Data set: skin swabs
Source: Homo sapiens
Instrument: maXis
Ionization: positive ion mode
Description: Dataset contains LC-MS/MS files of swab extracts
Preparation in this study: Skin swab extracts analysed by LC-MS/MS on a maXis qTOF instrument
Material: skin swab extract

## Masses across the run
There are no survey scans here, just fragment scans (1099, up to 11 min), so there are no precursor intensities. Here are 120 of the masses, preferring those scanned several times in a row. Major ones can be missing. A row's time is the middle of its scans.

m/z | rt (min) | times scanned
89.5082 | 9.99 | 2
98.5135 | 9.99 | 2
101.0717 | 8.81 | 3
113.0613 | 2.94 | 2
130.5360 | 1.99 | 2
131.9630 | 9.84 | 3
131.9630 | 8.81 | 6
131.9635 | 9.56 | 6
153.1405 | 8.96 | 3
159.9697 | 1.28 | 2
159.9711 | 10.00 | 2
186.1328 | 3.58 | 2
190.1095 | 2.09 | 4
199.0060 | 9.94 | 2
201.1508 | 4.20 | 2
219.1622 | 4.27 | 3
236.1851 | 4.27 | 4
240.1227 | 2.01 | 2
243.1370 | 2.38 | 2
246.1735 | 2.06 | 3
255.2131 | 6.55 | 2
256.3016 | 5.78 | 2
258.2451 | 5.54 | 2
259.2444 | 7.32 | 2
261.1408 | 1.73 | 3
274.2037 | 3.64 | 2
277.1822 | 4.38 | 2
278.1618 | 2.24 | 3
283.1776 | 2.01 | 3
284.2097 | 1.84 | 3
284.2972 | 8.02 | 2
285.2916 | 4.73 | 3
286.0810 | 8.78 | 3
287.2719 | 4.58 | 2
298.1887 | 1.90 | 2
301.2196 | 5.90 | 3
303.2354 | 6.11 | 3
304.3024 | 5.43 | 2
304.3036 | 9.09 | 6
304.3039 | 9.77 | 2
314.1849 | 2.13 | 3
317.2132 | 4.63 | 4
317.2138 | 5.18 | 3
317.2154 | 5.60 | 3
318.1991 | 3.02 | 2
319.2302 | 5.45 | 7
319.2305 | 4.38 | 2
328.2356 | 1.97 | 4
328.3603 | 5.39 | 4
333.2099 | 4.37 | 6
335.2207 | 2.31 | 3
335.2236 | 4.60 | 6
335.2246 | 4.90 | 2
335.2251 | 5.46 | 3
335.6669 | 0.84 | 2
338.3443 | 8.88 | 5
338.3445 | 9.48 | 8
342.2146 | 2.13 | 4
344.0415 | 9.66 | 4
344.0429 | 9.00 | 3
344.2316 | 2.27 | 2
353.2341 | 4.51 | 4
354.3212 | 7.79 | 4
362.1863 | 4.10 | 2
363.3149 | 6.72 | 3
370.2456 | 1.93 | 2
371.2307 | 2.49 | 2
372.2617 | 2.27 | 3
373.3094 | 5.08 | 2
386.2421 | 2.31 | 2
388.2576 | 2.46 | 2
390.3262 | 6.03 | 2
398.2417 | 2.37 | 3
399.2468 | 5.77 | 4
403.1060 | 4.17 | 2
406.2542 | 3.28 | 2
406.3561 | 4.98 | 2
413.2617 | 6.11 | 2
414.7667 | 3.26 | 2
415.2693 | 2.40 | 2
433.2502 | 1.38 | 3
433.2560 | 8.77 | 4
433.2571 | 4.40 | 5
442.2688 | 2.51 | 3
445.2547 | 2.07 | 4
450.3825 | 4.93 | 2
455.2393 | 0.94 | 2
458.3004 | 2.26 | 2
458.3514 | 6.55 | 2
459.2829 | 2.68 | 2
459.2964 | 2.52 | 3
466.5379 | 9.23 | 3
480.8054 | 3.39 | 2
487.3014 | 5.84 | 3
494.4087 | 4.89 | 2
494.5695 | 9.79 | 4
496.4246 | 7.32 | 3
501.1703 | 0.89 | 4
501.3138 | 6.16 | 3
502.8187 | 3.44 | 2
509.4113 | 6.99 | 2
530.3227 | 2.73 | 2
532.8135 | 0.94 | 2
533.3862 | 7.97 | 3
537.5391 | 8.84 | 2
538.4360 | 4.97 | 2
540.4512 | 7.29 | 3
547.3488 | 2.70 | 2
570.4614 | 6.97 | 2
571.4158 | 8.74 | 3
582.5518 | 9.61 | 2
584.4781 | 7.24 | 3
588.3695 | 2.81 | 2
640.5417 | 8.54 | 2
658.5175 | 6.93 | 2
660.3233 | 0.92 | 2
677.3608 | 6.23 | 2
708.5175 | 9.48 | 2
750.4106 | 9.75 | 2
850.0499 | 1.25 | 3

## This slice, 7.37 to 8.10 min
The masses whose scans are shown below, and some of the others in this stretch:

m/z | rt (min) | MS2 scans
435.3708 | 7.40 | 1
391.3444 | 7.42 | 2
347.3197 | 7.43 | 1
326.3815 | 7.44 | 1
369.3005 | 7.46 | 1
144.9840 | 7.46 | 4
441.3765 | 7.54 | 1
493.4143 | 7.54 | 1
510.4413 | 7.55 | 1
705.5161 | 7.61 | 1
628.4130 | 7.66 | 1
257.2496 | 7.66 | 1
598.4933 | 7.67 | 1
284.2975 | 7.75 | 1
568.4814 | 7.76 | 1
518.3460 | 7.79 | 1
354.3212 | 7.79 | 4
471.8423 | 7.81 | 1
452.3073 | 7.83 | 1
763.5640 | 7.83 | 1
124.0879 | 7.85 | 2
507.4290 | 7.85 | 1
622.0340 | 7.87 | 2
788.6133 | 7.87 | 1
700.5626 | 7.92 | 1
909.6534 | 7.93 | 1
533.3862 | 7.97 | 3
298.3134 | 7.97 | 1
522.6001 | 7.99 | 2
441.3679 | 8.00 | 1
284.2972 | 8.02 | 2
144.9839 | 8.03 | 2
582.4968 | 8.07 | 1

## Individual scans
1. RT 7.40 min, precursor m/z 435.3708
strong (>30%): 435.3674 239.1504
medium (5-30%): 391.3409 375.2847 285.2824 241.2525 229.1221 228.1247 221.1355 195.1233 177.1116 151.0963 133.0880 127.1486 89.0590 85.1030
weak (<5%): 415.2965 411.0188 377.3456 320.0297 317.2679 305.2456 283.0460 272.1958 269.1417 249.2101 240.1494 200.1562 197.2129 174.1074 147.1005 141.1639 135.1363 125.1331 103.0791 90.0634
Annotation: C24H51O6+; most likely C24H50O6 as [M+H]+. No structure assigned. Likely class: Organooxygen compounds.
Peak formulas, by exact mass: 435.3674: C24H51O6+ (precursor); 391.3409: C22H47O5+ loss of C2H4O; 317.2679: C18H37O4+; 241.2525: C16H33O+; 239.1504: C10H23O6+; 195.1233: C8H19O5+; 151.0963: C6H15O4+; 147.1005: C7H15O3+; 141.1639: C10H21+; 127.1486: C9H19+; 125.1331: C9H17+
Chance of each structure for C24H50O6 [M+H]+: CCCCCCCCCCCCCCOCCOCCOCCOCCOCCO: 0.47; something else: 0.53

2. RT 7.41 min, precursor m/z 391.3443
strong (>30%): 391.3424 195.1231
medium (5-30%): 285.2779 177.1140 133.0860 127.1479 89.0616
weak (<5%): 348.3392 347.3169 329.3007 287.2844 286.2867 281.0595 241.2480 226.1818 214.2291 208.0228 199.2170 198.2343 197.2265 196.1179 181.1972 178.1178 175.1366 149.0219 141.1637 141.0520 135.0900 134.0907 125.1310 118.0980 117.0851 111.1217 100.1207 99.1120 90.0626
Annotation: C22H47O5+; most likely C22H46O5 as [M+H]+. No structure assigned. Likely class: Organooxygen compounds.
Peak formulas, by exact mass: 391.3424: C22H47O5+ (precursor); 347.3169: C20H43O4+ loss of C2H4O; 329.3007: C20H41O3+ loss of C2H6O2; 285.2779: C18H37O2+; 197.2265: C14H29+; 195.1231: C8H19O5+; 127.1479: C9H19+; 125.1310: C9H17+
Chance of each structure for C22H46O5 [M+H]+: 2-[2-[2-(2-tetradecoxyethoxy)ethoxy]ethoxy]ethanol, CCCCCCCCCCCCCCOCCOCCOCCOCCO: 0.48; something else: 0.52

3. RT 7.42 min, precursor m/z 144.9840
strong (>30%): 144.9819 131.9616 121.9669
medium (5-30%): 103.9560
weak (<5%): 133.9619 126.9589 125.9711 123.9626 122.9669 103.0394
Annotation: Tentative composition C5H2N2NaS+. This scan alone may not settle the call. Much of the strong signal is not assigned to this ion.

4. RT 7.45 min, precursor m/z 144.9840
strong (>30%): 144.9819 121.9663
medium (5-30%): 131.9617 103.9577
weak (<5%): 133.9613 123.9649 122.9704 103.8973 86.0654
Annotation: Tentative composition C5H2N2NaS+. This scan alone may not settle the call.

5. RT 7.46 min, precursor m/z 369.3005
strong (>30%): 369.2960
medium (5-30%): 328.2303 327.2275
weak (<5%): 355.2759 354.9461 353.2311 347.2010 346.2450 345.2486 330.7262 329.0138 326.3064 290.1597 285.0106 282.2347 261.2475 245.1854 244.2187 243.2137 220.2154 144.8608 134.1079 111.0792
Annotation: Tentative composition C20H42NaO4+. This ion alone may not settle the call.

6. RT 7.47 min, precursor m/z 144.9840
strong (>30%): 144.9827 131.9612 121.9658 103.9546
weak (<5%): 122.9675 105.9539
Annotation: Reads as chromium adduct ion (CrC2H7NO3+).

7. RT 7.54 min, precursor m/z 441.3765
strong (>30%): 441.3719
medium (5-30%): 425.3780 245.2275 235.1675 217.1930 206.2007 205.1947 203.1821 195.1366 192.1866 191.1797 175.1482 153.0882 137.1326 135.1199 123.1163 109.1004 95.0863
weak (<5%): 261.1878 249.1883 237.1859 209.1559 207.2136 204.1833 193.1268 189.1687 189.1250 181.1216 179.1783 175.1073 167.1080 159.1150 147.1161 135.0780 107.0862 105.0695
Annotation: Composition C30H49O2+; not identified further.
Peak formulas, by exact mass: 441.3719: C30H49O2+ (precursor); 245.2275: C18H29+; 237.1859: C15H25O2+; 235.1675: C15H23O2+; 217.1930: C16H25+; 205.1947: C15H25+; 195.1366: C12H19O2+; 191.1797: C14H23+; 189.1250: C13H17O+; 181.1216: C11H17O2+; 179.1783: C13H23+; 175.1482: C13H19+; 167.1080: C10H15O2+; 159.1150: C12H15+; 147.1161: C11H15+; 137.1326: C10H17+; 123.1163: C9H15+; 109.1004: C8H13+; 107.0862: C8H11+; 105.0695: C8H9+; 95.0863: C7H11+

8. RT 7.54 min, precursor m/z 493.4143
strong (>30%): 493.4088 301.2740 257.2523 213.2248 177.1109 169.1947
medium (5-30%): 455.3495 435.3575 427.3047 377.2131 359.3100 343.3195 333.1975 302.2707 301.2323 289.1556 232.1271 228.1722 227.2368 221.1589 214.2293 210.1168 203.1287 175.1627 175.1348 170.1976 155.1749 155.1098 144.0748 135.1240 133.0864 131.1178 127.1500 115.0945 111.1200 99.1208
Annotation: Tentative composition C27H57O7+. This scan alone may not settle the call. Much of the strong signal is not assigned to this ion.

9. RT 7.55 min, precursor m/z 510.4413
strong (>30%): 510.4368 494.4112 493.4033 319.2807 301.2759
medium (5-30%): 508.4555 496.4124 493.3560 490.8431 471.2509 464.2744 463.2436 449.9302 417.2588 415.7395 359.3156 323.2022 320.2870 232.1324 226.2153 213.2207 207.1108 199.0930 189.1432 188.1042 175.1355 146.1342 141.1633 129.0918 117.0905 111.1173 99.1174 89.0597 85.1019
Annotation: Tentative composition C27H60NO7+. This scan alone may not settle the call.

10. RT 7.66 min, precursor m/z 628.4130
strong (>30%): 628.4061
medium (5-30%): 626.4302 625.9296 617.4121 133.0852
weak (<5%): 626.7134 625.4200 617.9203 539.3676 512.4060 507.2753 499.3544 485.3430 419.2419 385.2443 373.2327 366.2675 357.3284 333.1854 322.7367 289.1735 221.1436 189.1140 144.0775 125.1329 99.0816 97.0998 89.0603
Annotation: By mass alone: 125.1329 C9H17+, 97.0998 C7H13+, 89.0603 C4H9O2+. Often a marker: 89.0603 (polyethylene glycol unit); isomers are possible. No formula scored well. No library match.

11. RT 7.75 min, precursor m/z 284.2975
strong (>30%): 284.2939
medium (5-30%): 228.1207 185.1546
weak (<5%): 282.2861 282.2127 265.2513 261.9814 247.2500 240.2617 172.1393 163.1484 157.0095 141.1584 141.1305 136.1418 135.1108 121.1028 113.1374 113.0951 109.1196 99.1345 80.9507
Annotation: Tentative composition C18H38NO+. This scan alone may not settle the call.

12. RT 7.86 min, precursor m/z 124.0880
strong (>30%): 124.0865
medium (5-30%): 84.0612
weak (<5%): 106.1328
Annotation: Tentative composition C6H10N3+. This scan alone may not settle the call.

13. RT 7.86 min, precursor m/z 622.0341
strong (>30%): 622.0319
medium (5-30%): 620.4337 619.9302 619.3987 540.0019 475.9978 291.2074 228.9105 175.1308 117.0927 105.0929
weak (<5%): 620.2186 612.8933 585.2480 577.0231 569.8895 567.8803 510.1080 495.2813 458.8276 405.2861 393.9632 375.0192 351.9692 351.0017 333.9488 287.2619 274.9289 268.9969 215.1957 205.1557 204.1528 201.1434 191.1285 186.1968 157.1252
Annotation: By mass alone: 117.0927 C6H13O2+. No formula scored well. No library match.

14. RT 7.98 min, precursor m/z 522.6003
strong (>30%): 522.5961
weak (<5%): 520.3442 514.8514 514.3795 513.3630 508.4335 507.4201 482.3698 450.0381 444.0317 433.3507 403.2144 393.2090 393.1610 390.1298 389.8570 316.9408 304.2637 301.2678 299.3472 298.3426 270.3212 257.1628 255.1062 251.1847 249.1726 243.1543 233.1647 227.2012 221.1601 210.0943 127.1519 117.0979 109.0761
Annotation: Tentative composition C36H76N+. This scan alone may not settle the call.

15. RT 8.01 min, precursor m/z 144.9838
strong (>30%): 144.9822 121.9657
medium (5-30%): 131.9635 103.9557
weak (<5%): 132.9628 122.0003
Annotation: Reads as chromium adduct ion (CrC2H7NO3+).

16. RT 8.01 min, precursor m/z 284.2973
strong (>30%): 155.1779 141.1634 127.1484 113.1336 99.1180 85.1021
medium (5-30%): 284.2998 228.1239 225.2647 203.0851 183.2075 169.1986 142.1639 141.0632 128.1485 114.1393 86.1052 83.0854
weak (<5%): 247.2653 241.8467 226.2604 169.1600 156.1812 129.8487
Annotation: Composition C18H38NO+; not identified further.
Peak formulas, by exact mass: 155.1779: C11H23+; 141.1634: C10H21+; 127.1484: C9H19+; 113.1336: C8H17+; 99.1180: C7H15+; 85.1021: C6H13+; 83.0854: C6H11+

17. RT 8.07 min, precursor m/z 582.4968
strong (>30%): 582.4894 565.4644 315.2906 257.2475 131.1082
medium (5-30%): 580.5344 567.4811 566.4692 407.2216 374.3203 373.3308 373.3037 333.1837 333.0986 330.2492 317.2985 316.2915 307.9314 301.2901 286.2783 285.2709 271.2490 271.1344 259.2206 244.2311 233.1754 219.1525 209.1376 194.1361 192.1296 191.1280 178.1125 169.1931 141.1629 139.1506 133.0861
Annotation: By mass alone: 169.1931 C12H25+, 141.1629 C10H21+, 131.1082 C7H15O2+. No formula scored well. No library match.

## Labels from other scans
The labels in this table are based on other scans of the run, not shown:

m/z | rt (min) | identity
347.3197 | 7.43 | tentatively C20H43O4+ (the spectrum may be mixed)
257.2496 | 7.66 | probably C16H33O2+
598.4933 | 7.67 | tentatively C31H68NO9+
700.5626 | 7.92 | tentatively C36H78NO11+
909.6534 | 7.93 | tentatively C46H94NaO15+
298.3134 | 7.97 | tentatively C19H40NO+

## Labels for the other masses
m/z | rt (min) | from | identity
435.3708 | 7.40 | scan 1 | probably C24H50O6 [M+H]+
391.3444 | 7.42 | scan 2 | probably C22H46O5 [M+H]+
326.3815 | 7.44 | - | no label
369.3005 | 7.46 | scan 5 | tentatively C20H42NaO4+
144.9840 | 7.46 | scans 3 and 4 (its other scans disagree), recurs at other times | tentatively C5H2N2NaS+ (the spectrum may be mixed) (perhaps background, or a peak's tail)
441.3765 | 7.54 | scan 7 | C30H49O2+
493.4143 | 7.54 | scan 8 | tentatively C27H57O7+ (the spectrum may be mixed)
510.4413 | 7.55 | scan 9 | tentatively C27H60NO7+
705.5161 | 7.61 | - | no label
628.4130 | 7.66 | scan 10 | no label
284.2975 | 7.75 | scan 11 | tentatively C18H38NO+
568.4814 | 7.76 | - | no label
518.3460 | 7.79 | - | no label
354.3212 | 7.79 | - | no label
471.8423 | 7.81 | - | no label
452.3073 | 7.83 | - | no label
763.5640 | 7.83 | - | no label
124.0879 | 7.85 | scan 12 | tentatively C6H10N3+
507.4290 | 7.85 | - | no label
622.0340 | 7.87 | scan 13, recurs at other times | no label (perhaps background, or a peak's tail)
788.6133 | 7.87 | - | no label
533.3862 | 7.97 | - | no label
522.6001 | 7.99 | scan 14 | tentatively C36H76N+
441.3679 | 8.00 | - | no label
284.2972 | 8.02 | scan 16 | C18H38NO+
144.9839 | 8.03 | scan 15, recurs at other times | probably a chromium adduct ion (perhaps background, or a peak's tail)
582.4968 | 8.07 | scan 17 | no label